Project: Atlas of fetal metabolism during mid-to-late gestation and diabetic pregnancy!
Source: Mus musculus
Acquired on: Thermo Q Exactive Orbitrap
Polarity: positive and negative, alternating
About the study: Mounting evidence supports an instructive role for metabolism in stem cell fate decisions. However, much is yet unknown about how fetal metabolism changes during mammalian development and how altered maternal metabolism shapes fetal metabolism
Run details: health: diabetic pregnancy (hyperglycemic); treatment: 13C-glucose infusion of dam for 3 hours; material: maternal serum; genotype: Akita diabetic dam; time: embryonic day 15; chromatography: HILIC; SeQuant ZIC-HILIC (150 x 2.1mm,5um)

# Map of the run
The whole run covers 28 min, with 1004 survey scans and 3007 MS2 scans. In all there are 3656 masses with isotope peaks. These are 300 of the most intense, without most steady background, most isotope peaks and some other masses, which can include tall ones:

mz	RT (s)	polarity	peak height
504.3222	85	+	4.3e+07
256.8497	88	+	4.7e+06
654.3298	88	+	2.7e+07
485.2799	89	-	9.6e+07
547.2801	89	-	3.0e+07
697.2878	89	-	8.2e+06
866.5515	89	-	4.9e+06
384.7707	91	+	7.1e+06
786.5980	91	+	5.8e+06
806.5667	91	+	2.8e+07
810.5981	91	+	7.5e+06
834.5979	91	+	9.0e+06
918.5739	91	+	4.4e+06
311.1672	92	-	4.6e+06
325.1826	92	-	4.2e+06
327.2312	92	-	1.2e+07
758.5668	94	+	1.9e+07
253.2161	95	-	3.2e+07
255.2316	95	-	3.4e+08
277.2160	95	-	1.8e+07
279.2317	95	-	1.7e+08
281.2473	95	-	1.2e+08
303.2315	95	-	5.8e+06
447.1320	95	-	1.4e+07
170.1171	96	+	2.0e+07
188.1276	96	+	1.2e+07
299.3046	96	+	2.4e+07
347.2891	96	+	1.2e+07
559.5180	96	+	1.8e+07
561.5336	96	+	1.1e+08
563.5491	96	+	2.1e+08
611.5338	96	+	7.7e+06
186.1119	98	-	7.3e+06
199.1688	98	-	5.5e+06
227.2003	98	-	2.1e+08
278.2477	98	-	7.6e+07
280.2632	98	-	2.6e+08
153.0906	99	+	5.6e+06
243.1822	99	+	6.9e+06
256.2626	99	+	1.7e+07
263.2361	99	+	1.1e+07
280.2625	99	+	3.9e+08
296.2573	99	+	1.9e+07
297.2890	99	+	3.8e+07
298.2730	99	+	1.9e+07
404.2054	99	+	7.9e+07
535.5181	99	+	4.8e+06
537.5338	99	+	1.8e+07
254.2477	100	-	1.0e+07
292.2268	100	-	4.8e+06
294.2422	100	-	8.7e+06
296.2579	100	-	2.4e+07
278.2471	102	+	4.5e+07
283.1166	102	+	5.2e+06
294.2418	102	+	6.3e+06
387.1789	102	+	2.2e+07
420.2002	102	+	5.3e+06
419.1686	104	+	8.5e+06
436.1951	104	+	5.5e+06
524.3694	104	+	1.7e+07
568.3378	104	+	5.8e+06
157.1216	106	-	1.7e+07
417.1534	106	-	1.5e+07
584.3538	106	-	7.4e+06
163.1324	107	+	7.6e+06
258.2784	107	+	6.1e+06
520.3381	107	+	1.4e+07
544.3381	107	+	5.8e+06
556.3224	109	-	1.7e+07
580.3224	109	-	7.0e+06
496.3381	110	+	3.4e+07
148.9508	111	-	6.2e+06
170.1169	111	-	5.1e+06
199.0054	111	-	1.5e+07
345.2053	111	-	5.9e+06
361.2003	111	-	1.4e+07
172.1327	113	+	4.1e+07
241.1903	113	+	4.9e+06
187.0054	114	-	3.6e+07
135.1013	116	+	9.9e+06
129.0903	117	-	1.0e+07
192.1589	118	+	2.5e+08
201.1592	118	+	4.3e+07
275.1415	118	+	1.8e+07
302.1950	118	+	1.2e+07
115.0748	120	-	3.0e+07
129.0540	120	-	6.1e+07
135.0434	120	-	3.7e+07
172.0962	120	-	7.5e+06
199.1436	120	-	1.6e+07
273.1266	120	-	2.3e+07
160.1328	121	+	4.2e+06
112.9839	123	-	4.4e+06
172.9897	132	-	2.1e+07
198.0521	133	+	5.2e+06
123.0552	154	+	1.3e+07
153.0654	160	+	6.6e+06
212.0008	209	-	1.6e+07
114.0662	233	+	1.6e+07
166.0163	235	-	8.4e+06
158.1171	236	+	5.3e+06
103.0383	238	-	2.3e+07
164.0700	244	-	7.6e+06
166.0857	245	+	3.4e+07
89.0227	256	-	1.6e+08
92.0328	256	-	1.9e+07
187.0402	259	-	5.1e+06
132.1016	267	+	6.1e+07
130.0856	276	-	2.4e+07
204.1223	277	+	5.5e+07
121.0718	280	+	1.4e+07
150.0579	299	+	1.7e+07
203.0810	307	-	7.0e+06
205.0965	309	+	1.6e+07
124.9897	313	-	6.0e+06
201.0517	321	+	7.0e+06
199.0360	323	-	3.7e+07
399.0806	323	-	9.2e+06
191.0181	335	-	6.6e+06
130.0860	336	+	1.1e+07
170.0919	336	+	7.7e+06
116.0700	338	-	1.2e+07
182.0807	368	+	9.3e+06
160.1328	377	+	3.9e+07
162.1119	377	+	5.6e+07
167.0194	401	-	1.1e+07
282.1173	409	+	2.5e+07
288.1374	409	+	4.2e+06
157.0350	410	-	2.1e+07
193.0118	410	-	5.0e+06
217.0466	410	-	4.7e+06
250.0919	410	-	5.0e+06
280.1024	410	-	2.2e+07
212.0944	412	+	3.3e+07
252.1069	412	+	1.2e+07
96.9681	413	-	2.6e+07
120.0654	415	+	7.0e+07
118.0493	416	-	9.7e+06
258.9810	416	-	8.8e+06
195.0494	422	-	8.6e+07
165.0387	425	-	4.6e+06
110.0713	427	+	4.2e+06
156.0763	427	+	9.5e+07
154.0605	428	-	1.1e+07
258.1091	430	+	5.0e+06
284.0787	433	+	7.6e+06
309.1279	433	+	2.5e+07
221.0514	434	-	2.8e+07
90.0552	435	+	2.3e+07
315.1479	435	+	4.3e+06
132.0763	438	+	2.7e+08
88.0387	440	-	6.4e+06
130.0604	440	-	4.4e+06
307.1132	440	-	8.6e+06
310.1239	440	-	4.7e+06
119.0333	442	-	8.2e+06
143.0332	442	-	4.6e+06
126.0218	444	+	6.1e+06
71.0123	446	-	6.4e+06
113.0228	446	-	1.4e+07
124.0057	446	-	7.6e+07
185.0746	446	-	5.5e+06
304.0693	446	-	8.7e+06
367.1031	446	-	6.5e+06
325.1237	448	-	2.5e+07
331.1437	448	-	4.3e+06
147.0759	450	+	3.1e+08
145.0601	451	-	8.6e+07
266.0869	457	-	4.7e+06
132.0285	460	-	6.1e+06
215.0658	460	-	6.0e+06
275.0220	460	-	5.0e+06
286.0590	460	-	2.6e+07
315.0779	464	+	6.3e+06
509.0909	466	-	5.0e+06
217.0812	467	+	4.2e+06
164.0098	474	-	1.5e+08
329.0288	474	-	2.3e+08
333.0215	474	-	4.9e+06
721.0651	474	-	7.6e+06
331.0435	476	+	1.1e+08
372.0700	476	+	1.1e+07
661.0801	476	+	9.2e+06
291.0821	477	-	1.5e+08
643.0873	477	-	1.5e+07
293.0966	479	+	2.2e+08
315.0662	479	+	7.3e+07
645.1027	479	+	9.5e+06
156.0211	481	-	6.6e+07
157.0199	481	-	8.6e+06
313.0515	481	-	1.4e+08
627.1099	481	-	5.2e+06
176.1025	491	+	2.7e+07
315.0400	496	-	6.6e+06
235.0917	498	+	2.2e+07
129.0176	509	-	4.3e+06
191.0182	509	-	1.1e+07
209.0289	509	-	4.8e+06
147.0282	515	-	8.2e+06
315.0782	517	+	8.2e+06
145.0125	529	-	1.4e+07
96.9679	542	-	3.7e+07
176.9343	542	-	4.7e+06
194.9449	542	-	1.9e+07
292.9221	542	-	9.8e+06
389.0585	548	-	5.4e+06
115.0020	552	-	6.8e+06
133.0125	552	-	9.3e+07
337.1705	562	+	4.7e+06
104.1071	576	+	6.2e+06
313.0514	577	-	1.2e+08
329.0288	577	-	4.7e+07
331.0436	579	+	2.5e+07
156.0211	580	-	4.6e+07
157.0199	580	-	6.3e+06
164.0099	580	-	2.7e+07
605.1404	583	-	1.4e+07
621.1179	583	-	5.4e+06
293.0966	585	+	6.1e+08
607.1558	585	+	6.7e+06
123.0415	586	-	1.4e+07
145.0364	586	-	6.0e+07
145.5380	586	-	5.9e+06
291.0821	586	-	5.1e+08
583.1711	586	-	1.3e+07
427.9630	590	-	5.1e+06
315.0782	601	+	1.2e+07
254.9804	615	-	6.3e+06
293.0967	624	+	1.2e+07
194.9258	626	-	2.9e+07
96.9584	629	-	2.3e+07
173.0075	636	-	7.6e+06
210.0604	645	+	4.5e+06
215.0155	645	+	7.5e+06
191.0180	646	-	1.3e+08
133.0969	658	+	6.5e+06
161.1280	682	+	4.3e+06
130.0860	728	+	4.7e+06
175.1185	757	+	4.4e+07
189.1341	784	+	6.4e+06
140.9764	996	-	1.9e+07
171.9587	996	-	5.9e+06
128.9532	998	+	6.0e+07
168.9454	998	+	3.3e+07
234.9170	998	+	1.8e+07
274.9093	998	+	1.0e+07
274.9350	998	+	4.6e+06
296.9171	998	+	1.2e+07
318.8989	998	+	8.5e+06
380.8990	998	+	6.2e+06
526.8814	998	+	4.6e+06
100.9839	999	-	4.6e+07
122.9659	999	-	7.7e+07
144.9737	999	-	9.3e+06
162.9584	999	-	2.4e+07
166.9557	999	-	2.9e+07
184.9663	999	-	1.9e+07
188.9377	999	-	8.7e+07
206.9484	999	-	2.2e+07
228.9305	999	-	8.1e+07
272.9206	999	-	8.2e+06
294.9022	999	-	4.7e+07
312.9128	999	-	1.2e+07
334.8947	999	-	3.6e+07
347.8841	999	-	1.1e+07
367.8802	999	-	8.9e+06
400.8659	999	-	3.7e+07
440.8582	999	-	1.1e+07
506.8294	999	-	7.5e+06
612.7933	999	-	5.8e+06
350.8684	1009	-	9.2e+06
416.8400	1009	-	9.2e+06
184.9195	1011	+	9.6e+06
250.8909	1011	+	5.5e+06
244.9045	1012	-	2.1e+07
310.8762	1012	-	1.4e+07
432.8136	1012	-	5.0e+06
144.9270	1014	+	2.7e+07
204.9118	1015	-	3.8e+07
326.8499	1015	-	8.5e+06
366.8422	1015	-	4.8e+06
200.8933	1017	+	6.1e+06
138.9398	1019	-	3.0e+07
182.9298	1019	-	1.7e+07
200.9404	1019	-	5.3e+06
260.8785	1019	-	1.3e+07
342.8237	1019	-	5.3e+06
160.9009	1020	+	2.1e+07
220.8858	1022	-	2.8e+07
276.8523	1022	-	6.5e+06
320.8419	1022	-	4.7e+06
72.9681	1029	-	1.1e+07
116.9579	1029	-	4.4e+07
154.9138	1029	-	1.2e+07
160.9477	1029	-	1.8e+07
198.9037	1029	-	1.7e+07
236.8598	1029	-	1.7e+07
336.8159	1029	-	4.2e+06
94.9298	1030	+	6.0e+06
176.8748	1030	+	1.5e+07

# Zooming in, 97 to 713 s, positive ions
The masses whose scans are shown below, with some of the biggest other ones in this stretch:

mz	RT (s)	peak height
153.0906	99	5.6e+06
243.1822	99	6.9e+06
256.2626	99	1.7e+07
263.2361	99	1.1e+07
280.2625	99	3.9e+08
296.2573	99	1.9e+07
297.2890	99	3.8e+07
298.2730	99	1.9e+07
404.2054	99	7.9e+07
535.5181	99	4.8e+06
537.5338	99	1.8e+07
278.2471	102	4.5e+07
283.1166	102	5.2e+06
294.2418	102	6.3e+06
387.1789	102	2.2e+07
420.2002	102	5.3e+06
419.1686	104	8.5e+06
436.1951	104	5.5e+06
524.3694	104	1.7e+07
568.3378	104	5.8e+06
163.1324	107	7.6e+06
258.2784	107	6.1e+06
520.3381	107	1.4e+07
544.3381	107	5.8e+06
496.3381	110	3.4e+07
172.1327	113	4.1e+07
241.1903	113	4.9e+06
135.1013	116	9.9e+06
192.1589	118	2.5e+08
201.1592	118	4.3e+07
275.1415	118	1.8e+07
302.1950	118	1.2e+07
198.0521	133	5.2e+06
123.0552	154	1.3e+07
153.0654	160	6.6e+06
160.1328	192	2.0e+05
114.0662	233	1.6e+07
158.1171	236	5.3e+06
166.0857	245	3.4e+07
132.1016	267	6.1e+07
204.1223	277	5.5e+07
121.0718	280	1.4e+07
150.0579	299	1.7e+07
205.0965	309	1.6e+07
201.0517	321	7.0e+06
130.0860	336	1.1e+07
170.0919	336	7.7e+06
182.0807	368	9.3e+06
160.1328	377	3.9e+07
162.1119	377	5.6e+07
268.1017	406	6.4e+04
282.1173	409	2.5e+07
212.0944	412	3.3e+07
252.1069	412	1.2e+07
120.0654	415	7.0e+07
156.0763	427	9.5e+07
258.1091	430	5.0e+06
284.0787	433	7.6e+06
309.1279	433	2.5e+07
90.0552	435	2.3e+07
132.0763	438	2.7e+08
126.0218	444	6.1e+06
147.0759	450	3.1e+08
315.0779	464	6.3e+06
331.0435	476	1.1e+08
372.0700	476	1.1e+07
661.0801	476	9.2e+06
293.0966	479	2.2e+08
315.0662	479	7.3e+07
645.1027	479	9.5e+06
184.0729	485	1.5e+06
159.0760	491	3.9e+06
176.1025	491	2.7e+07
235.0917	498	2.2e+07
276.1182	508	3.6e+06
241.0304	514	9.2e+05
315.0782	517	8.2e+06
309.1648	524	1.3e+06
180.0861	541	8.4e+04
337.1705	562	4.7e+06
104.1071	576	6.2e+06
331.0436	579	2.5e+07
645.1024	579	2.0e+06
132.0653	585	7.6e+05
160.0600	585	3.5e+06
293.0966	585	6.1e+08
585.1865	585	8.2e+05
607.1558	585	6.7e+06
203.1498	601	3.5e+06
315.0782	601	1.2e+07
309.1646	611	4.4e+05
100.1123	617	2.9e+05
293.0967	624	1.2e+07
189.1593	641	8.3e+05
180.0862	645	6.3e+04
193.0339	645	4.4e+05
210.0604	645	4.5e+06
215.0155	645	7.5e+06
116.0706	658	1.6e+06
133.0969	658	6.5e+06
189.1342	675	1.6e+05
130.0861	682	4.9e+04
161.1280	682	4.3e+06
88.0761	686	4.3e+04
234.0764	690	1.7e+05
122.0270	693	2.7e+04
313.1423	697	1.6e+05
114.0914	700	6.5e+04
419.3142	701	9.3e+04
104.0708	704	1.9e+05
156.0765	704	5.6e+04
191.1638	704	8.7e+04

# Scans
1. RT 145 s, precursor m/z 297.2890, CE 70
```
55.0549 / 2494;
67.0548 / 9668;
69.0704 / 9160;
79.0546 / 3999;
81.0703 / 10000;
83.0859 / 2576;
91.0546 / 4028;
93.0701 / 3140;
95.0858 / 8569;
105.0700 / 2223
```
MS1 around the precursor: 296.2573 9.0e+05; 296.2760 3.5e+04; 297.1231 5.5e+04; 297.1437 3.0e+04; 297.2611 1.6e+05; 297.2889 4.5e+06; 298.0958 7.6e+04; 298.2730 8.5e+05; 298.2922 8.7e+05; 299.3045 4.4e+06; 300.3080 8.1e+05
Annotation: Ion formula probably C18H37N2O+. Estimated probability 0.86.
Peaks:
- m/z 55.0549 C4H7+
- m/z 67.0548 C5H7+
- m/z 69.0704 C5H9+
- m/z 79.0546 C6H7+
- m/z 81.0703 C6H9+
- m/z 83.0859 C6H11+
- m/z 91.0546 C7H7+
- m/z 93.0701 C7H9+
- m/z 95.0858 C7H11+
- m/z 105.0700 C8H9+

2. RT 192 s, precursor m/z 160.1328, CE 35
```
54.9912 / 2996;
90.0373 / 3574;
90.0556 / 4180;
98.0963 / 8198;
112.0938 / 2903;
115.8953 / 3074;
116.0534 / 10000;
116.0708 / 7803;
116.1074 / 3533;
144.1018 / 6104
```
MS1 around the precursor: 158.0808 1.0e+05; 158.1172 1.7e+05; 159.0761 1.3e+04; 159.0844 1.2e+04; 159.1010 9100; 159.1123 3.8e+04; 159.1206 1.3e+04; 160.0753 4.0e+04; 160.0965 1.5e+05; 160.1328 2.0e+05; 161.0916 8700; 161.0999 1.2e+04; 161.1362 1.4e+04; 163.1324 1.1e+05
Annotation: Ion formula probably C8H18NO2+. Estimated probability 0.88.
Peaks:
- m/z 90.0556 C3H8NO2+ loss of C5H10
- m/z 98.0963 C6H12N+ loss of C2H6O2
- m/z 116.0708 C5H10NO2+ loss of C3H8
- m/z 116.1074 C6H14NO+ loss of C2H4O
- m/z 144.1018 C7H14NO2+ loss of CH4

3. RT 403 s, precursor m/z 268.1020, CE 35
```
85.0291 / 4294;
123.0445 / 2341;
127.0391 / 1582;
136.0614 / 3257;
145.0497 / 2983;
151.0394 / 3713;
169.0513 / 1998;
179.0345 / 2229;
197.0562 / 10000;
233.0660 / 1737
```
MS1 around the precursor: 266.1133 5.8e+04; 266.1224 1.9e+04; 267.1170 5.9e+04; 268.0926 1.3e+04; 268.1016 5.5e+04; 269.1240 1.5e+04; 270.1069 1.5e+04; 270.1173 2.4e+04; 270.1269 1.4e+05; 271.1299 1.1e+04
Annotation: Ion formula probably C9H18NO8+. This scan alone may not settle the call. Estimated probability 0.73.
Peaks:
- m/z 85.0291 C4H5O2+ loss of C5H13NO6
- m/z 123.0445 C7H7O2+
- m/z 127.0391 C6H7O3+
- m/z 136.0614 C4H10NO4+ loss of C5H8O4
- m/z 145.0497 C6H9O4+ loss of C3H9NO4
- m/z 151.0394 C8H7O3+
- m/z 179.0345 C9H7O4+
- m/z 233.0660 C9H13O7+ loss of H2O + NH3

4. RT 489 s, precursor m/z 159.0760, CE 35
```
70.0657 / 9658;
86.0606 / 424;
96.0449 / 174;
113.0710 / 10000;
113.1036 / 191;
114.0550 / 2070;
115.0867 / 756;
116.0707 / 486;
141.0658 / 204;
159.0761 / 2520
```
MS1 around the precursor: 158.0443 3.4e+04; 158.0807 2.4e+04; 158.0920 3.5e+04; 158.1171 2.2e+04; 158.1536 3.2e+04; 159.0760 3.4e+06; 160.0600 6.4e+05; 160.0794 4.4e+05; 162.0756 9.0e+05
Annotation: Likely formula C6H10N2O3 ([M+H]+, ion C6H11N2O3+). Estimated probability 0.86. Likely class: Carboxylic acids and derivatives.
Structure candidates for C6H10N2O3 [M+H]+, most likely first:
- 9% NC(CCCN=C=O)C(=O)O (in silico)
- 7% 2-oxo-1,3-diazepane-4-carboxylic acid, O=C1NCCCC(C(=O)O)N1
- 84% not listed
Peaks:
- m/z 70.0657 C4H8N+ loss of C2H3NO3
- m/z 86.0606 C4H8NO+ loss of C2H3NO2
- m/z 113.0710 C5H9N2O+ loss of CH2O2
- m/z 114.0550 C5H8NO2+ loss of CH3NO
- m/z 115.0867 C5H11N2O+ loss of CO2
- m/z 116.0707 C5H10NO2+ loss of HNCO
- m/z 159.0761 C6H11N2O3+ precursor

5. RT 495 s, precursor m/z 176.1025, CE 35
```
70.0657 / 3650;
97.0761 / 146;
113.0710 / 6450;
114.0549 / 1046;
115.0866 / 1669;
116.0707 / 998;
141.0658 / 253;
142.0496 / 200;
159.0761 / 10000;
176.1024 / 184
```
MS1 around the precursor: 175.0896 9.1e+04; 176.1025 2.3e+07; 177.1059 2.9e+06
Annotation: Citrulline, C6H13N3O3, [M+H]+, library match (level 2). SMILES NC(=O)NCCCC(N)C(=O)O. Belongs to Organic acids and derivatives / Carboxylic acids and derivatives.
Peaks:
- m/z 70.0657 C4H8N+ loss of C2H6N2O3
- m/z 97.0761 C5H9N2+ loss of CH5NO3
- m/z 113.0710 C5H9N2O+ loss of CH5NO2
- m/z 114.0549 C5H8NO2+ loss of CH6N2O
- m/z 115.0866 C5H11N2O+ loss of CH3NO2
- m/z 116.0707 C5H10NO2+ (*CCCC(N)C(=O)O)
- m/z 141.0658 C6H9N2O2+ loss of H2O + NH3
- m/z 159.0761 C6H11N2O3+ loss of NH3
- m/z 176.1024 C6H14N3O3+ precursor

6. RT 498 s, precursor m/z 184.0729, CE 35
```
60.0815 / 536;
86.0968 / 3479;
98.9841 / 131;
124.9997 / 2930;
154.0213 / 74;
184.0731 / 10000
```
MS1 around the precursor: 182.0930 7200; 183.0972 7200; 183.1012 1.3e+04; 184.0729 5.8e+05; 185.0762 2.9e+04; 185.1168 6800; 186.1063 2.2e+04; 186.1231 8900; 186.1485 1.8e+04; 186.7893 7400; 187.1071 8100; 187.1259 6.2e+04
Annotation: Best structure, with high confidence: Phosphocholine, C[N+](C)(C)CCOP(=O)([O-])O (C5H15NO4P, [M]+). Estimated probability 0.97.
Structure candidates for C5H14NO4P [M]+, most likely first:
- 97% Phosphocholine, C[N+](C)(C)CCOP(=O)([O-])O
- 3% not listed
Peaks:
- m/z 60.0815 C3H10N+ protonated trimethylamine
- m/z 86.0968 C5H12N+ loss of H3PO4
- m/z 124.9997 C2H6O4P+ loss of C3H9N
- m/z 184.0731 C5H15NO4P+ precursor

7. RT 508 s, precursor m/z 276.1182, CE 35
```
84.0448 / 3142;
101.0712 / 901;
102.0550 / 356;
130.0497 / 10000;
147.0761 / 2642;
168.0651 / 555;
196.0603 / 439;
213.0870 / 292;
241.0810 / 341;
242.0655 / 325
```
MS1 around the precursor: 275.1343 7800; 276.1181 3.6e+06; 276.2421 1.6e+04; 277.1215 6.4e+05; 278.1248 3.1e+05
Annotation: The ion is C10H18N3O6+. Estimated probability 1.00. Likely class: Carboxylic acids and derivatives.
Peaks:
- m/z 84.0448 C4H6NO+ loss of C6H12N2O5
- m/z 101.0712 C4H9N2O+ loss of C6H9NO5
- m/z 130.0497 C5H8NO3+ loss of C5H10N2O3
- m/z 147.0761 C5H11N2O3+ loss of C5H7NO3
- m/z 168.0651 C8H10NO3+ loss of C2H8N2O3
- m/z 196.0603 C9H10NO4+

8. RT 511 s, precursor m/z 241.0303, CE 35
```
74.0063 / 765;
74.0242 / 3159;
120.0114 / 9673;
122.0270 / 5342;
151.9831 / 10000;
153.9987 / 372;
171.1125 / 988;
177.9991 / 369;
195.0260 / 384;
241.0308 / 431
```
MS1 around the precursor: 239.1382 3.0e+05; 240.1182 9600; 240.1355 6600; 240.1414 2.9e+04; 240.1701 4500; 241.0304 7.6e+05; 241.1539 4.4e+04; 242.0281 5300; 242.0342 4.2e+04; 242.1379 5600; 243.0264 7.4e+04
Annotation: Level 2: Cystine | C6H12N2O4S2 | [M+H]+ | NC(CSSCC(N)C(=O)O)C(=O)O. Belongs to Organic acids and derivatives > Carboxylic acids and derivatives.
Peaks:
- m/z 74.0063 C2H4NS+ loss of C4H9NO4S
- m/z 74.0242 C2H4NO2+ loss of C4H9NO2S2
- m/z 120.0114 C3H6NO2S+ loss of C3H7NO2S
- m/z 122.0270 C3H8NO2S+ loss of C3H5NO2S
- m/z 151.9831 C3H6NO2S2+ loss of C3H7NO2
- m/z 153.9987 C3H8NO2S2+ loss of C3H5NO2
- m/z 177.9991 C5H8NO2S2+ loss of CH5NO2
- m/z 195.0260 C5H11N2O2S2+ loss of CH2O2
- m/z 241.0308 C6H13N2O4S2+ precursor

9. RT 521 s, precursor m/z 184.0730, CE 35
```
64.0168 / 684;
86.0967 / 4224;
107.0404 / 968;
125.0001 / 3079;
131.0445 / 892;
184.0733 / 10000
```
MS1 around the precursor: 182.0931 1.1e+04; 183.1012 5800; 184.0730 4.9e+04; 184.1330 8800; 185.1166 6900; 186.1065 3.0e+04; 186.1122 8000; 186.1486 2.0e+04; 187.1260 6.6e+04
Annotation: The ion is C5H15NO4P+. Estimated probability 0.92. Likely class: Organic phosphoric acids and derivatives.
Peaks:
- m/z 64.0168 C4H2N+
- m/z 86.0967 C5H12N+ loss of H3PO4
- m/z 125.0001 C2H6O4P+ loss of C3H9N
- m/z 184.0733 C5H15NO4P+ precursor

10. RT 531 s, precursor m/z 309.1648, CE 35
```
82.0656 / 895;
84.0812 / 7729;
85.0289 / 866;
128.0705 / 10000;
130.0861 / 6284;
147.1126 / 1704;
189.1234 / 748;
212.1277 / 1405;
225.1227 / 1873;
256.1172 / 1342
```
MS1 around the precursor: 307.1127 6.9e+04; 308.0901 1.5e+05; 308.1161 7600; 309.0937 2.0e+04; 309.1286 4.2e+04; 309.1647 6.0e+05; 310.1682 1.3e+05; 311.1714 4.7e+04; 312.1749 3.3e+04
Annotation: Formula C12H24N2O7, ion [M+H]+. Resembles fructosyl-lysine (NC(CCCCNCC(=O)C(O)C(O)C(O)CO)C(=O)O) but not peak for peak; possibly an isomer. (Organic acids and derivatives > Carboxylic acids and derivatives).
Peaks:
- m/z 82.0656 C5H8N+
- m/z 84.0812 C5H10N+
- m/z 85.0289 C4H5O2+
- m/z 128.0705 C6H10NO2+ loss of C6H15NO5
- m/z 130.0861 C6H12NO2+ loss of C6H13NO5
- m/z 147.1126 C6H15N2O2+ loss of C6H10O5
- m/z 212.1277 C11H18NO3+
- m/z 225.1227 C11H17N2O3+

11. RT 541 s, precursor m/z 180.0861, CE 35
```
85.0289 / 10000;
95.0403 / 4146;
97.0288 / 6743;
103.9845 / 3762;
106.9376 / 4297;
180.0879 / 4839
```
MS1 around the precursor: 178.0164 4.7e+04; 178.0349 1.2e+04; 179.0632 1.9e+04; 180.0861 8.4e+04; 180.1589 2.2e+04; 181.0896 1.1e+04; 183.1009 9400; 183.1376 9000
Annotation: The ion is C6H14NO5+. Estimated probability 0.92.
Peaks:
- m/z 85.0289 C4H5O2+
- m/z 97.0288 C5H5O2+
- m/z 180.0879 C6H14NO5+ precursor

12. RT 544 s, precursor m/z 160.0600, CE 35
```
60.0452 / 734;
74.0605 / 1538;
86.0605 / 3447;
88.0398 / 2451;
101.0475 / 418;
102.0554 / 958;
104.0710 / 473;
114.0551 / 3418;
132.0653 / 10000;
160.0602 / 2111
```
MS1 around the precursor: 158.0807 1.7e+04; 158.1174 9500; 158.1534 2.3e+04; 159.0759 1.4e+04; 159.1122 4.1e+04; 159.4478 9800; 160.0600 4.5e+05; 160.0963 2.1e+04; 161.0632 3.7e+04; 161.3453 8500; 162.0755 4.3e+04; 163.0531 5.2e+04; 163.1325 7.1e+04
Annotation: The ion is C6H10NO4+. Estimated probability 1.00. Likely class: Carboxylic acids and derivatives.
Peaks:
- m/z 60.0452 C2H6NO+ loss of C4H4O3
- m/z 74.0605 C3H8NO+ loss of C3H2O3
- m/z 86.0605 C4H8NO+ loss of C2H2O3
- m/z 88.0398 C3H6NO2+ loss of C3H4O2
- m/z 102.0554 C4H8NO2+ loss of C2H2O2
- m/z 104.0710 C4H10NO2+ loss of C2O2
- m/z 114.0551 C5H8NO2+ loss of CH2O2
- m/z 132.0653 C5H10NO3+ loss of CO
- m/z 160.0602 C6H10NO4+ precursor

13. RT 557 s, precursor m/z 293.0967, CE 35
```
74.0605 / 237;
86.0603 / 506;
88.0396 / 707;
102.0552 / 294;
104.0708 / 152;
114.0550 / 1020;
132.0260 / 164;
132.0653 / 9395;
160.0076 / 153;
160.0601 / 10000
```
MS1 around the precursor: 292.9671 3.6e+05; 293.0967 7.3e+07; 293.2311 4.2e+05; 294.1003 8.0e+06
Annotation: Level 2: EDTA | C10H16N2O8 | [M+H]+ | C(=O)(O)CN(CCN(CC(=O)O)CC(=O)O)CC(=O)O. Class: Organic acids and derivatives > Carboxylic acids and derivatives.
Peaks:
- m/z 74.0605 C3H8NO+
- m/z 86.0603 C4H8NO+
- m/z 88.0396 C3H6NO2+
- m/z 102.0552 C4H8NO2+ loss of C6H9NO6
- m/z 104.0708 C4H10NO2+ loss of C6H7NO6
- m/z 114.0550 C5H8NO2+ loss of C5H9NO6
- m/z 132.0653 C5H10NO3+ loss of C5H7NO5
- m/z 160.0601 C6H10NO4+ (*CCN(CC(=O)O)CC(=O)O)

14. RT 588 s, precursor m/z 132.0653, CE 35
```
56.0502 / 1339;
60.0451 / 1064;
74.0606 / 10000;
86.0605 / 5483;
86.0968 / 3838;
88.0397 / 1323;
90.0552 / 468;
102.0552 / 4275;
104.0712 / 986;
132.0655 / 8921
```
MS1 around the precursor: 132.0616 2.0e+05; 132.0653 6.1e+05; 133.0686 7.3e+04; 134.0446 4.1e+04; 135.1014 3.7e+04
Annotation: This mass peaks at the same time as that of scan 13, which has this ion among its fragments, so it may be a piece formed before the scan. Without that clue: The ion is C5H10NO3+. Estimated probability 0.99.
Peaks:
- m/z 56.0502 C3H6N+ loss of C2H4O3
- m/z 60.0451 C2H6NO+ loss of C3H4O2
- m/z 74.0606 C3H8NO+ loss of C2H2O2
- m/z 86.0605 C4H8NO+ loss of CH2O2
- m/z 88.0397 C3H6NO2+ loss of C2H4O
- m/z 90.0552 C3H8NO2+ loss of C2H2O
- m/z 102.0552 C4H8NO2+ loss of CH2O
- m/z 104.0712 C4H10NO2+ loss of CO
- m/z 132.0655 C5H10NO3+ precursor

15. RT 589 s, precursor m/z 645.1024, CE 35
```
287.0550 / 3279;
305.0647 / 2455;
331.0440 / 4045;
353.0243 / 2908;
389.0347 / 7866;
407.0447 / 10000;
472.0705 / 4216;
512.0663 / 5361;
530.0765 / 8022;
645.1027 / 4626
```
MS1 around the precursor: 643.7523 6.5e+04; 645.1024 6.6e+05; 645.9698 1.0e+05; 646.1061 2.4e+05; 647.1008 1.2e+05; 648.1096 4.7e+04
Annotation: No confident formula. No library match.

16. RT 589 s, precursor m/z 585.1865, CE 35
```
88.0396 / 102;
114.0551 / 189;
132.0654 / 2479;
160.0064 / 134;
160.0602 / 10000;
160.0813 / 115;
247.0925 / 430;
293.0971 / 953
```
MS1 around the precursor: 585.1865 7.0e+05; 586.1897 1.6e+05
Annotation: This mass peaks at the same time as that of scan 13, and the two masses fit one molecule, C10H16N2O8, as [M+H]+ there and [2M+H]+ here. So this ion is probably C20H33N4O16+.
Peaks:
- m/z 132.0654 C5H10NO3+
- m/z 160.0602 C6H10NO4+
- m/z 247.0925 C9H15N2O6+
- m/z 293.0971 C10H17N2O8+

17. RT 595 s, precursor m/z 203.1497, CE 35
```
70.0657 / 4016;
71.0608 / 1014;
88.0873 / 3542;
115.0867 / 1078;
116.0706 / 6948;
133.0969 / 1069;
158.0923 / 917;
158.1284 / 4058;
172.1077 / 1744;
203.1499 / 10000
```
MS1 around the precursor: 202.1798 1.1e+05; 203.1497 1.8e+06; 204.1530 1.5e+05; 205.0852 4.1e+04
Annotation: Level 2: Symmetric dimethylarginine | C8H18N4O2 | [M+H]+ | CN=C(NC)NCCCC(N)C(=O)O The isomer N,N-dimethylarginine (CN(C)C(=N)NCCCC(N)C(=O)O) fits about as well. Belongs to Organic acids and derivatives > Carboxylic acids and derivatives.
Peaks:
- m/z 70.0657 C4H8N+ loss of C4H11N3O2
- m/z 71.0608 C3H7N2+ loss of C5H12N2O2
- m/z 88.0873 C3H10N3+ loss of C5H9NO2
- m/z 115.0867 C5H11N2O+ loss of C3H8N2O
- m/z 116.0706 C5H10NO2+ loss of C3H9N3
- m/z 133.0969 C5H13N2O2+ loss of C3H6N2
- m/z 158.1284 C7H16N3O+ loss of CH3NO
- m/z 172.1077 C7H14N3O2+ loss of CH5N
- m/z 203.1499 C8H19N4O2+ precursor

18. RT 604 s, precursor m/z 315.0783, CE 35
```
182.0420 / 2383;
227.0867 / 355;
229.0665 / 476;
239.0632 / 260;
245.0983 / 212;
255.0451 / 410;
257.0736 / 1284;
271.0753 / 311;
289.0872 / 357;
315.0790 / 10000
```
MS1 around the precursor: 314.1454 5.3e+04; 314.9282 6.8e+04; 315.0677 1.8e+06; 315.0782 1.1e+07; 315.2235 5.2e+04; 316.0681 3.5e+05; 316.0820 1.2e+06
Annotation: Formula C10H16N2O8, ion [M+Na]+. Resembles EDTA (O=C(O)CN(CCN(CC(=O)O)CC(=O)O)CC(=O)O) but not peak for peak; possibly an isomer. Class: Organic acids and derivatives / Carboxylic acids and derivatives.
Peaks:
- m/z 182.0420 C6H9NNaO4+ loss of C4H7NO4
- m/z 239.0632 C8H12N2NaO5+ loss of C2H4O3
- m/z 257.0736 C8H14N2NaO6+ loss of C2H2O2
- m/z 315.0790 C10H16N2NaO8+ precursor

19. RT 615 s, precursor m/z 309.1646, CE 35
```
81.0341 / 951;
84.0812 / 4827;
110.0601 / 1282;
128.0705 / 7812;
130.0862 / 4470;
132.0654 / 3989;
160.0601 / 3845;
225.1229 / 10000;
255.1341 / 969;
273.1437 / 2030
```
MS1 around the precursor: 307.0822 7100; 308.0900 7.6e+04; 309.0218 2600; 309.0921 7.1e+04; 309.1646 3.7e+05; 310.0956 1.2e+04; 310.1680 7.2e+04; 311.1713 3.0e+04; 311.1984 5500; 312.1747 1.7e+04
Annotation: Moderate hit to fructosyl-lysine, NC(CCCCNCC(=O)C(O)C(O)C(O)CO)C(=O)O; C12H24N2O7 as [M+H]+. The formula is firmer than the structure. Compound class: Organic acids and derivatives > Carboxylic acids and derivatives.
Peaks:
- m/z 81.0341 C5H5O+
- m/z 84.0812 C5H10N+
- m/z 110.0601 C6H8NO+
- m/z 128.0705 C6H10NO2+ loss of C6H15NO5
- m/z 130.0862 C6H12NO2+ loss of C6H13NO5
- m/z 225.1229 C11H17N2O3+
- m/z 255.1341 C12H19N2O4+ loss of 3 H2O
- m/z 273.1437 C12H21N2O5+ loss of 2 H2O

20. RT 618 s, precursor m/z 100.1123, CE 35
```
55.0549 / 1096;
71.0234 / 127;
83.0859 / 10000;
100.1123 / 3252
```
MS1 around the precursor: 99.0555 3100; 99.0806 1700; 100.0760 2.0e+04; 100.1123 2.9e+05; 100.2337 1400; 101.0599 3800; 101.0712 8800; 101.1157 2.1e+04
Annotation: The ion is C6H14N+. Estimated probability 1.00.
Peaks:
- m/z 55.0549 C4H7+ loss of C2H7N
- m/z 83.0859 C6H11+ loss of NH3
- m/z 100.1123 C6H14N+ precursor

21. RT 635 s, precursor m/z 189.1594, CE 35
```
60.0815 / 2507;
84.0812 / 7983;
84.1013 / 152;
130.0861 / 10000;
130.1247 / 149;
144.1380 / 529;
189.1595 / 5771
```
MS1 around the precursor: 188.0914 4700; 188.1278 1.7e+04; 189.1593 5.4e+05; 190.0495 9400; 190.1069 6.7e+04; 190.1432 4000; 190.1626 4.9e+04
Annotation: The ion is C9H21N2O2+. Estimated probability 1.00. Likely class: Carboxylic acids and derivatives.
Peaks:
- m/z 60.0815 C3H10N+ loss of C6H11NO2
- m/z 84.0812 C5H10N+ loss of C4H11NO2
- m/z 130.0861 C6H12NO2+ loss of C3H9N
- m/z 144.1380 C8H18NO+ loss of CH3NO
- m/z 189.1595 C9H21N2O2+ precursor

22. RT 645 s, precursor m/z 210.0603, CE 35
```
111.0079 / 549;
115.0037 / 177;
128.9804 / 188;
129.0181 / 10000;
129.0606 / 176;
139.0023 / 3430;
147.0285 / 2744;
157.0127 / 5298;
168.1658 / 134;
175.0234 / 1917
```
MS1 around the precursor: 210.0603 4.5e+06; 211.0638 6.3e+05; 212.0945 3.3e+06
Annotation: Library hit: Citric acid; C6H8O7; [M+NH4]+; O=C(O)CC(O)(CC(=O)O)C(=O)O. Class: Organic acids and derivatives > Carboxylic acids and derivatives.
Peaks:
- m/z 111.0079 C5H3O3+
- m/z 115.0037 C4H3O4+
- m/z 129.0181 C5H5O4+
- m/z 147.0285 C5H7O5+ loss of CH5NO2
- m/z 157.0127 C6H5O5+ loss of 2 H2O + NH3
- m/z 175.0234 C6H7O6+ loss of H2O + NH3

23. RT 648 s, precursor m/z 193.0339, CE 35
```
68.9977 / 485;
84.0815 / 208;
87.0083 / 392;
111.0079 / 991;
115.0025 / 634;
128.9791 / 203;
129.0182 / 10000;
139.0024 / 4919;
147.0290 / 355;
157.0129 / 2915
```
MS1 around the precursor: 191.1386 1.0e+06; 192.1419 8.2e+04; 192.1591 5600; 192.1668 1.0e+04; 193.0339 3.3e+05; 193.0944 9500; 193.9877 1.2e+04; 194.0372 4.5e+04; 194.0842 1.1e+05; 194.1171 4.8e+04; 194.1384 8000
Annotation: Comes out with scan 22, and the two masses fit one molecule, C6H8O7, as [M+NH4]+ there and [M+H]+ here. C6H8O7, seen as [M+H]+. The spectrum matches Citric acid, O=C(O)CC(O)(CC(=O)O)C(=O)O (MSI level 2). Class: Carboxylic acids and derivatives.
Peaks:
- m/z 68.9977 C3HO2+ loss of C3H8O5
- m/z 87.0083 C3H3O3+ loss of C3H6O4
- m/z 111.0079 C5H3O3+
- m/z 115.0025 C4H3O4+ loss of C2H6O3
- m/z 129.0182 C5H5O4+ loss of CH2O2 + H2O
- m/z 147.0290 C5H7O5+ loss of CH2O2
- m/z 157.0129 C6H5O5+ loss of 2 H2O

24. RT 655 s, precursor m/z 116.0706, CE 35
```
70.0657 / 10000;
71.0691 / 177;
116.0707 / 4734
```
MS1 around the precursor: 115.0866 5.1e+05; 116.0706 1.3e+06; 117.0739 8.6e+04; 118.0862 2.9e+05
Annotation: Best structure, with high confidence: Proline, O=C(O)C1CCCN1 (C5H9NO2, [M+H]+). Estimated probability 0.92. Likely class: Carboxylic acids and derivatives.
Structure candidates for C5H9NO2 [M+H]+, most likely first:
- 92% Proline, O=C(O)C1CCCN1
- 8% not listed
Peaks:
- m/z 70.0657 C4H8N+ pyrrolinium (proline/pyrrolidine immonium)
- m/z 116.0707 C5H10NO2+ precursor

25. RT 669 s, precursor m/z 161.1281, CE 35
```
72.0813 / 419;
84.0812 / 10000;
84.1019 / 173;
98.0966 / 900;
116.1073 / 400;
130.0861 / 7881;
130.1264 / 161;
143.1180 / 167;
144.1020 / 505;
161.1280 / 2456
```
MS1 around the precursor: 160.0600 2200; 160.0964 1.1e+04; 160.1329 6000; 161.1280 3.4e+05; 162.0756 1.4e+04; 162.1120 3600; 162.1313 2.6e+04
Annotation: [M+H]+, C7H16N2O2, O=C(O)C(N)CCCCNC, N-Methyllysine [level 2]. Belongs to Carboxylic acids and derivatives.
Peaks:
- m/z 84.0812 C5H10N+ loss of C2H7NO2
- m/z 98.0966 C6H12N+ loss of CH5NO2
- m/z 116.1073 C6H14NO+ loss of CH3NO
- m/z 130.0861 C6H12NO2+ loss of CH5N
- m/z 143.1180 C7H15N2O+ loss of H2O
- m/z 144.1020 C7H14NO2+ loss of NH3
- m/z 161.1280 C7H17N2O2+ precursor

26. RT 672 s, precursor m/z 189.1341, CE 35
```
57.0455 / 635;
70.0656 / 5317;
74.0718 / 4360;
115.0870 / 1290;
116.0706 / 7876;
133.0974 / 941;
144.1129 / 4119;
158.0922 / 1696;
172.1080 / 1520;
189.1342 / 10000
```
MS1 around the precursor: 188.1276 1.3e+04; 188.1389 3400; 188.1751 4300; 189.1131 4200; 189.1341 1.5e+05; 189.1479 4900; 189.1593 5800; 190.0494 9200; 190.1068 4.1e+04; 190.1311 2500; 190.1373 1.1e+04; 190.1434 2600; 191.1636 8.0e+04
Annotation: [M+H]+ of Targinine (C7H16N4O2); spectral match. CNC(=N)NCCCC(N)C(=O)O. Class: Carboxylic acids and derivatives.
Peaks:
- m/z 57.0455 C2H5N2+ loss of C5H12N2O2
- m/z 70.0656 C4H8N+ loss of C3H9N3O2
- m/z 115.0870 C5H11N2O+ loss of C2H6N2O
- m/z 116.0706 C5H10NO2+ (*CCCC(N)C(=O)O)
- m/z 133.0974 C5H13N2O2+ (*NCCCC(N)C(=O)O)
- m/z 144.1129 C6H14N3O+ loss of CH3NO
- m/z 158.0922 C6H12N3O2+ loss of CH5N
- m/z 172.1080 C7H14N3O2+ loss of NH3
- m/z 189.1342 C7H17N4O2+ precursor

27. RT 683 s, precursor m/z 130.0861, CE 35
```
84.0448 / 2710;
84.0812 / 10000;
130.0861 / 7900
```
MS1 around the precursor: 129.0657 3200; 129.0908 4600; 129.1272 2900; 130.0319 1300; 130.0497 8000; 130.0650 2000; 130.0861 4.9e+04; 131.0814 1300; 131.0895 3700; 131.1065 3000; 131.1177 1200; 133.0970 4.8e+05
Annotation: This mass peaks at the same time as that of scan 25, whose fragments include this mass, so it may be a piece broken off in the ion source. Without that clue: [M+H]+ of C6H11NO2; best candidate, uncertain: Pipecolic acid, O=C(O)C1CCCCN1. Estimated probability 0.70. Likely class: Carboxylic acids and derivatives.
Structure candidates for C6H11NO2 [M+H]+, most likely first:
- 70% Pipecolic acid, O=C(O)C1CCCCN1
- 30% not listed
Peaks:
- m/z 84.0448 C4H6NO+ loss of C2H6O
- m/z 84.0812 C5H10N+ loss of CH2O2
- m/z 130.0861 C6H12NO2+ precursor

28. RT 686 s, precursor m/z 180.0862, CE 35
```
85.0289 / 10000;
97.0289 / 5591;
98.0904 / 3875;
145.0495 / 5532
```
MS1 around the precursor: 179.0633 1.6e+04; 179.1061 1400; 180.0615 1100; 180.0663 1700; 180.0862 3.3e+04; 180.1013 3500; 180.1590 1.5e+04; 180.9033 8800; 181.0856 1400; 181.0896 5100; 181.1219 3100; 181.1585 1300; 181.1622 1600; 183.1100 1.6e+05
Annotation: The ion is C6H14NO5+. Estimated probability 0.96.
Peaks:
- m/z 85.0289 C4H5O2+
- m/z 97.0289 C5H5O2+
- m/z 145.0495 C6H9O4+ loss of H2O + NH3

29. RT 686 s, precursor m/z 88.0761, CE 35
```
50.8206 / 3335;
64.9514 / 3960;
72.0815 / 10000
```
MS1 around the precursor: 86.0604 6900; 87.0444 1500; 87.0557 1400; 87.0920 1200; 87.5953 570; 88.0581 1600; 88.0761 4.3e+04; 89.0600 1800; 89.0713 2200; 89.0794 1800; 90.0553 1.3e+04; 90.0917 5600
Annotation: The ion is C4H10NO+. This scan alone may not settle the call.

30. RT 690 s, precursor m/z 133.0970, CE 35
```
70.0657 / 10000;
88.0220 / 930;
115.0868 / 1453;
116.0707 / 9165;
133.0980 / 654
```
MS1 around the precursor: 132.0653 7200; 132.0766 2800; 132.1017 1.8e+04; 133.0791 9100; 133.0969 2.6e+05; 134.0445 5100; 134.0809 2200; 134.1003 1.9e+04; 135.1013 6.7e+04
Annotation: Likely Ornithine, NCCCC(N)C(=O)O (C5H12N2O2, [M+H]+). Estimated probability 0.83. Likely class: Carboxylic acids and derivatives.
Structure candidates for C5H12N2O2 [M+H]+, most likely first:
- 83% Ornithine, NCCCC(N)C(=O)O
- 17% not listed
Peaks:
- m/z 70.0657 C4H8N+ loss of CH5NO2
- m/z 115.0868 C5H11N2O+ loss of H2O
- m/z 116.0707 C5H10NO2+ loss of NH3
- m/z 133.0980 C5H13N2O2+ precursor

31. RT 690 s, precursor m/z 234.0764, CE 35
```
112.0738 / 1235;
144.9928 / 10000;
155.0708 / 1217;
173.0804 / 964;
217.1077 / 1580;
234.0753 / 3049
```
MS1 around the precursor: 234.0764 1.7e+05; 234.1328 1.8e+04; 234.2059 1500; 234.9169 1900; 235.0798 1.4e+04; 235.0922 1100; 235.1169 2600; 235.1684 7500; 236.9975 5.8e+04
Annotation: [M+Na]+ of C7H17NO4S; best candidate, uncertain: C[N+](C)(CCO)CCCS(=O)(=O)[O-]. Estimated probability 0.59. Likely class: Organic sulfonic acids and derivatives.
Structure candidates for C7H17NO4S [M+Na]+, most likely first:
- 59% C[N+](C)(CCO)CCCS(=O)(=O)[O-]
- 41% not listed
Peaks:
- m/z 112.0738 C4H11NNaO+ loss of C3H6O3S
- m/z 144.9928 C3H6NaO3S+ loss of C4H11NO
- m/z 234.0753 C7H17NNaO4S+ precursor

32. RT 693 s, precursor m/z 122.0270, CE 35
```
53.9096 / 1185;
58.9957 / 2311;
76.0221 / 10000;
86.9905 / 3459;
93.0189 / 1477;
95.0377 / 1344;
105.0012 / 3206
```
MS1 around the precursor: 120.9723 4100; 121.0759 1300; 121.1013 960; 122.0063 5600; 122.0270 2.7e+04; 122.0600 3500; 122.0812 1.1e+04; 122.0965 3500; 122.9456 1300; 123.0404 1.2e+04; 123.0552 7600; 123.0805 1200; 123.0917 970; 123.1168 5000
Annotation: [M+H]+ of C3H7NO2S; best candidate, uncertain: Cysteine, NC(CS)C(=O)O. Estimated probability 0.56. Likely class: Carboxylic acids and derivatives.
Structure candidates for C3H7NO2S [M+H]+, most likely first:
- 56% Cysteine, NC(CS)C(=O)O
- 44% not listed
Peaks:
- m/z 58.9957 C2H3S+ loss of CH5NO2
- m/z 76.0221 C2H6NS+ loss of CH2O2
- m/z 86.9905 C3H3OS+ loss of H2O + NH3
- m/z 105.0012 C3H5O2S+ loss of NH3

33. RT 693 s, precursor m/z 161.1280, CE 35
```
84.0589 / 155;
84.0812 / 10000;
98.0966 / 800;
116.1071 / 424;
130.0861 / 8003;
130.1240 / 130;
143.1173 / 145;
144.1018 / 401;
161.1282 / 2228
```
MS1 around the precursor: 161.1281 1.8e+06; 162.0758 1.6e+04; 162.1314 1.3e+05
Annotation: Level 2: N-Methyllysine | C7H16N2O2 | [M+H]+ | CNCCCCC(N)C(=O)O. Belongs to Carboxylic acids and derivatives.
Peaks:
- m/z 84.0812 C5H10N+ loss of C2H7NO2
- m/z 98.0966 C6H12N+ loss of CH5NO2
- m/z 116.1071 C6H14NO+ loss of CH3NO
- m/z 130.0861 C6H12NO2+ loss of CH5N
- m/z 143.1173 C7H15N2O+ loss of H2O
- m/z 144.1018 C7H14NO2+ loss of NH3
- m/z 161.1282 C7H17N2O2+ precursor

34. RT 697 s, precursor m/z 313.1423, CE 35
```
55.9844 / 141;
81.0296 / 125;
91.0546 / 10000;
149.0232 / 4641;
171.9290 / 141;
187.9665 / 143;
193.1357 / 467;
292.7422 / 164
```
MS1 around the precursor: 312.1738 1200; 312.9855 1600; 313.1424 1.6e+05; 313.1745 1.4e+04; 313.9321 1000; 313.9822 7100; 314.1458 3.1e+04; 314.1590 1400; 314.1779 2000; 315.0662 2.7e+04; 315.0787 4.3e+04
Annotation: [M+H]+ of C19H20O4; probably Benzyl butyl phthalate, CCCCOC(=O)c1ccccc1C(=O)OCc1ccccc1 or a near isomer. Estimated probability 0.86. Likely class: Benzene and substituted derivatives.
Peaks:
- m/z 91.0546 C7H7+
- m/z 149.0232 C8H5O3+ loss of C11H16O

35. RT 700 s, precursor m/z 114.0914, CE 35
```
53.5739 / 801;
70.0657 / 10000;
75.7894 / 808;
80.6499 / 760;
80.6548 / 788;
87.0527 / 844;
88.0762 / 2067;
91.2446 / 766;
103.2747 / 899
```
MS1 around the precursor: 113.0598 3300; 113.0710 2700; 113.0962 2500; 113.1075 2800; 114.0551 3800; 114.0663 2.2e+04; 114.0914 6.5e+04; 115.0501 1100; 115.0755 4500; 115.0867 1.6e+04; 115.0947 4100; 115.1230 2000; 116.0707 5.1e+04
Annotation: The ion is C6H12NO+. Estimated probability 0.92.
Structure candidates for C6H11NO [M+H]+, most likely first:
- 14% 2,4,5-trimethyl-2,5-dihydro-1,3-oxazole, CC1=NC(C)OC1C
- 86% not listed
Peaks:
- m/z 70.0657 C4H8N+ loss of C2H4O
- m/z 88.0762 C4H10NO+ loss of C2H2

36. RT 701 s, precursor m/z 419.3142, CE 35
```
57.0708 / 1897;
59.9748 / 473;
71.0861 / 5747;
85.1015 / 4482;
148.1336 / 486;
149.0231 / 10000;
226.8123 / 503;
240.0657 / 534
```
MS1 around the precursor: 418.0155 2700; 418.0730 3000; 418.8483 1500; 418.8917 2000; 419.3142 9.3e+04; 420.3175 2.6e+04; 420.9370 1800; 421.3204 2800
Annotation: Formula candidates: C26H43O4+, score 0.85. If C26H43O4+: fragment formulas: 149.0231 C8H5O3+, 85.1015 C6H13+, 71.0861 C5H11+, 57.0708 C4H9+. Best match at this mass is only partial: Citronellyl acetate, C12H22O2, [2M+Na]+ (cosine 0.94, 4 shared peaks).

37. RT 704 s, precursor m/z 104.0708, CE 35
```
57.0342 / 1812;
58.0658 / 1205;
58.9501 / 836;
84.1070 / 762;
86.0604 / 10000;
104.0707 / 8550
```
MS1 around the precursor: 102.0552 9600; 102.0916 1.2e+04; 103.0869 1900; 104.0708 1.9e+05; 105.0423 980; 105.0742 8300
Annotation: [M+H]+ of C4H9NO2; best candidate, uncertain: 3-aminoisobutanoic acid, CC(CN)C(=O)O. Estimated probability 0.62.
Structure candidates for C4H9NO2 [M+H]+, most likely first:
- 62% 3-aminoisobutanoic acid, CC(CN)C(=O)O
- 38% not listed
Peaks:
- m/z 57.0342 C3H5O+ loss of CH5NO
- m/z 58.0658 C3H8N+ loss of CH2O2
- m/z 86.0604 C4H8NO+ loss of H2O
- m/z 104.0707 C4H10NO2+ precursor

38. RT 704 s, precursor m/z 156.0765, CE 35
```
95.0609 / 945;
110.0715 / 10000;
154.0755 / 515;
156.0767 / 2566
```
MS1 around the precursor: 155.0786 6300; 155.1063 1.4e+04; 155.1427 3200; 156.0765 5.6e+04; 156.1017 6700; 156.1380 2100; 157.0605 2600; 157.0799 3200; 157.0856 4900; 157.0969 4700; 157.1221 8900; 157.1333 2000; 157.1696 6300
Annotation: Likely formula C6H9N3O2 ([M+H]+, ion C6H10N3O2+). Estimated probability 0.82.
Structure candidates for C6H9N3O2 [M+H]+, most likely first:
- 37% histidine, NC(Cc1c[nH]cn1)C(=O)O
- 8% 3-Imidazolyl-alanine, NC(Cc1ncc[nH]1)C(=O)O
- 4% Cc1ncc(N)n1CC(=O)O (in silico)
- 51% not listed
Peaks:
- m/z 95.0609 C5H7N2+ loss of CH3NO2
- m/z 110.0715 C5H8N3+ loss of CH2O2
- m/z 156.0767 C6H10N3O2+ precursor

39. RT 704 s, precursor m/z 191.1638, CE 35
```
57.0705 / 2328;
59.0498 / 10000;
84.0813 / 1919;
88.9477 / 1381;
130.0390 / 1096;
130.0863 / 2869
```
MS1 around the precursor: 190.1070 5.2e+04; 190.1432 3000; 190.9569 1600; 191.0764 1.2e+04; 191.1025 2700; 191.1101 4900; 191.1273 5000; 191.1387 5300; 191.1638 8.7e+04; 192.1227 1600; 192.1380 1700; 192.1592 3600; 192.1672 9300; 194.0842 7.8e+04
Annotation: Small ions: 59.0498 C3H7O+, 57.0705 C4H9+. No confident formula. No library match.

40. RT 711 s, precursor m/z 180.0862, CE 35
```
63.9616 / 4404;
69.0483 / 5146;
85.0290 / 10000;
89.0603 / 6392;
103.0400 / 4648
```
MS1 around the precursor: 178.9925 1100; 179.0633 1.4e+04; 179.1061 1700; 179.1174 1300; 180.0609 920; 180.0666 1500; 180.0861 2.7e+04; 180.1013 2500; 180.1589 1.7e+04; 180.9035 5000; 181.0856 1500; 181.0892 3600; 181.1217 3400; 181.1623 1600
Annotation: Ion formula probably C6H14NO5+. Estimated probability 0.90.
Peaks:
- m/z 85.0290 C4H5O2+
- m/z 89.0603 C4H9O2+ loss of C2H5NO3
- m/z 103.0400 C4H7O3+ loss of C2H7NO2

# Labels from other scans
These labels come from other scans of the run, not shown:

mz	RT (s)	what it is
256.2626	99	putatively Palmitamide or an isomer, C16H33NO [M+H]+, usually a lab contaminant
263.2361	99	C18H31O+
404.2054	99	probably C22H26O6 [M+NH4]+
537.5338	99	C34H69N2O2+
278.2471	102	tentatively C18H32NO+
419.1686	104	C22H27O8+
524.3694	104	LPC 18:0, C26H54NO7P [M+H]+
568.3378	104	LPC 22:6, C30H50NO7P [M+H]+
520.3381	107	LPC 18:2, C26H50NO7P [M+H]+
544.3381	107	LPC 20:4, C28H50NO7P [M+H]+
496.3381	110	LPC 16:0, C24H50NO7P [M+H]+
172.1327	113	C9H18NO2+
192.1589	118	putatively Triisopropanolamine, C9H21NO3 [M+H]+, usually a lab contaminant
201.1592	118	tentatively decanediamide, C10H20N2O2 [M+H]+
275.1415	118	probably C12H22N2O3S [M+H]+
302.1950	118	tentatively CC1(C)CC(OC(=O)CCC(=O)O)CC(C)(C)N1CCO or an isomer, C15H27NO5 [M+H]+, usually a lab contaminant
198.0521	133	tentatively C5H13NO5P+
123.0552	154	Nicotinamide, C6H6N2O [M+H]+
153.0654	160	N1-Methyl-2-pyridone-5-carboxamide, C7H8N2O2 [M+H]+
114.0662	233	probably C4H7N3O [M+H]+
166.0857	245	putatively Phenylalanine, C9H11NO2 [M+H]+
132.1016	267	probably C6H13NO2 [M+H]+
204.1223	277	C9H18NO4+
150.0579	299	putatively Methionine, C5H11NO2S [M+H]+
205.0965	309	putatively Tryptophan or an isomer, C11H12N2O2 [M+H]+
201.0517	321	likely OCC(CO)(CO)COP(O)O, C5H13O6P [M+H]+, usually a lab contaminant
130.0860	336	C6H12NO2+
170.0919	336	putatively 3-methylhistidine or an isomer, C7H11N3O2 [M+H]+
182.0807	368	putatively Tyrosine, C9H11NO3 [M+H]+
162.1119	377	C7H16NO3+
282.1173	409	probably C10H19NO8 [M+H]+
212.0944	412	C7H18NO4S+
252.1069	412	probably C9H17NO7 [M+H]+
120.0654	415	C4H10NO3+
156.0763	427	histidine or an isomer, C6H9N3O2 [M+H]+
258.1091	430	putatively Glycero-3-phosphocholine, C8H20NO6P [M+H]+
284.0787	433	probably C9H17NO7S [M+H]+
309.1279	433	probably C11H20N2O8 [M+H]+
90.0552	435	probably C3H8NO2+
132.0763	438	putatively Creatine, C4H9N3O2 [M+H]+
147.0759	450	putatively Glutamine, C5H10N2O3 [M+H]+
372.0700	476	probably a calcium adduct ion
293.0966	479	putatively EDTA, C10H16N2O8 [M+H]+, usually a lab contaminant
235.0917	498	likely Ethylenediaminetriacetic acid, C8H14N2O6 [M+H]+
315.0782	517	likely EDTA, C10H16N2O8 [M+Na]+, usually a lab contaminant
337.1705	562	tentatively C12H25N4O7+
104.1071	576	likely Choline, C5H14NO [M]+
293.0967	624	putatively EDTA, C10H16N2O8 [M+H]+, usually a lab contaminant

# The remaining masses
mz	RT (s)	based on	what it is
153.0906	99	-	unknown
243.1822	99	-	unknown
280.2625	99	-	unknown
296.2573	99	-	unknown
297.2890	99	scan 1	tentatively C18H37N2O+
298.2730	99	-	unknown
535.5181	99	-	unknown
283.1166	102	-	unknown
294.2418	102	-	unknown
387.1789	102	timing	probably [M+H]+ of the molecule that gives 404.2054 (C22H26O6)
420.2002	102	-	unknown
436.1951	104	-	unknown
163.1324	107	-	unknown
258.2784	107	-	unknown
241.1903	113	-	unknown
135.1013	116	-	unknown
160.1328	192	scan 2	tentatively C8H18NO2+
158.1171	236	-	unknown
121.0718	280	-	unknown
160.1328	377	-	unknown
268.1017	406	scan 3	tentatively C9H18NO8+
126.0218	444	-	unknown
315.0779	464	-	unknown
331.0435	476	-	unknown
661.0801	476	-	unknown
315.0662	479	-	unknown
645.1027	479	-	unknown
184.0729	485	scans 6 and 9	Phosphocholine, C5H15NO4P [M]+
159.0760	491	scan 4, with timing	probably [M+H-NH3]+ of the molecule that gives 176.1025 (putatively Citrulline)
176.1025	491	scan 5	putatively Citrulline, C6H13N3O3 [M+H]+
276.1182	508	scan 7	C10H18N3O6+
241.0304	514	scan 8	putatively Cystine, C6H12N2O4S2 [M+H]+
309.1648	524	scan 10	tentatively fructosyl-lysine or an isomer, C12H24N2O7 [M+H]+
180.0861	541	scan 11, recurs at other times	C6H14NO5+ (perhaps background, or a peak's tail)
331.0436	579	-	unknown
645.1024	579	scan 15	unknown
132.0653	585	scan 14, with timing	C5H10NO3+, probably an in-source fragment of the molecule that gives 293.0966 (putatively EDTA), usually a lab contaminant
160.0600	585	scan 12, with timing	C6H10NO4+, probably an in-source fragment of the molecule that gives 293.0966 (putatively EDTA), usually a lab contaminant
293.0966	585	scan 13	putatively EDTA, C10H16N2O8 [M+H]+, usually a lab contaminant
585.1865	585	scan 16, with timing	probably [2M+H]+ of the molecule that gives 293.0966 (putatively EDTA), usually a lab contaminant
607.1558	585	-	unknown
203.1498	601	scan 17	putatively Symmetric dimethylarginine or an isomer, C8H18N4O2 [M+H]+
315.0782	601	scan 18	tentatively EDTA or an isomer, C10H16N2O8 [M+Na]+, usually a lab contaminant
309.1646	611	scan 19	tentatively fructosyl-lysine or an isomer, C12H24N2O7 [M+H]+
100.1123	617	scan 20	C6H14N+
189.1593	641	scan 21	C9H21N2O2+
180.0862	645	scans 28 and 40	C6H14NO5+
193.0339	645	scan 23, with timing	probably [M+H]+ of the molecule that gives 210.0604 (putatively Citric acid)
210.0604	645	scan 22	putatively Citric acid, C6H8O7 [M+NH4]+
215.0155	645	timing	probably [M+Na]+ of the molecule that gives 210.0604 (putatively Citric acid)
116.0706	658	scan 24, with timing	Proline, C5H9NO2 [M+H]+, though it may just be [M+H-NH3]+ of the molecule that gives 133.0969 (likely Ornithine)
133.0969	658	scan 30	likely Ornithine, C5H12N2O2 [M+H]+
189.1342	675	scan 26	putatively Targinine, C7H16N4O2 [M+H]+
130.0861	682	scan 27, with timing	tentatively Pipecolic acid, C6H11NO2 [M+H]+, though it may just be an in-source fragment of the molecule that gives 161.1280 (putatively N-Methyllysine)
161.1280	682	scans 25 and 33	putatively N-Methyllysine, C7H16N2O2 [M+H]+
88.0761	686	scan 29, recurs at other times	probably C4H10NO+ (perhaps background, or a peak's tail)
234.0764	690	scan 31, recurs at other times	tentatively C[N+](C)(CCO)CCCS(=O)(=O)[O-], C7H17NO4S [M+Na]+, usually a lab contaminant (perhaps background, or a peak's tail)
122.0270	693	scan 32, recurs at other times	tentatively Cysteine, C3H7NO2S [M+H]+ (perhaps background, or a peak's tail)
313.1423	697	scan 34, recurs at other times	likely Benzyl butyl phthalate or an isomer, C19H20O4 [M+H]+, usually a lab contaminant (perhaps background, or a peak's tail)
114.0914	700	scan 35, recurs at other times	C6H12NO+ (perhaps background, or a peak's tail)
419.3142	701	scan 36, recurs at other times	unknown (perhaps background, or a peak's tail)
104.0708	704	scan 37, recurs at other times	tentatively 3-aminoisobutanoic acid, C4H9NO2 [M+H]+ (perhaps background, or a peak's tail)
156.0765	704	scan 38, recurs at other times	probably C6H9N3O2 [M+H]+ (perhaps background, or a peak's tail)
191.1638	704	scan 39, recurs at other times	unknown (perhaps background, or a peak's tail)

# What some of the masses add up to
- At 99 s, 2 masses probably come from one molecule, C22H26O6: 404.2054 [M+NH4]+ and 387.1789 [M+H]+.
- At 491 s, 2 masses probably come from one molecule, putatively Citrulline (C6H13N3O3): 176.1025 [M+H]+ and 159.0760 [M+H-NH3]+.
- At 585 s, 4 masses probably come from one molecule, putatively EDTA (C10H16N2O8), usually a lab contaminant: 293.0966 [M+H]+, 585.1865 [2M+H]+, 132.0653 fragment and 160.0600 fragment.
- At 645 s, 3 masses probably come from one molecule, putatively Citric acid (C6H8O7): 210.0604 [M+NH4]+, 193.0339 [M+H]+ and 215.0155 [M+Na]+.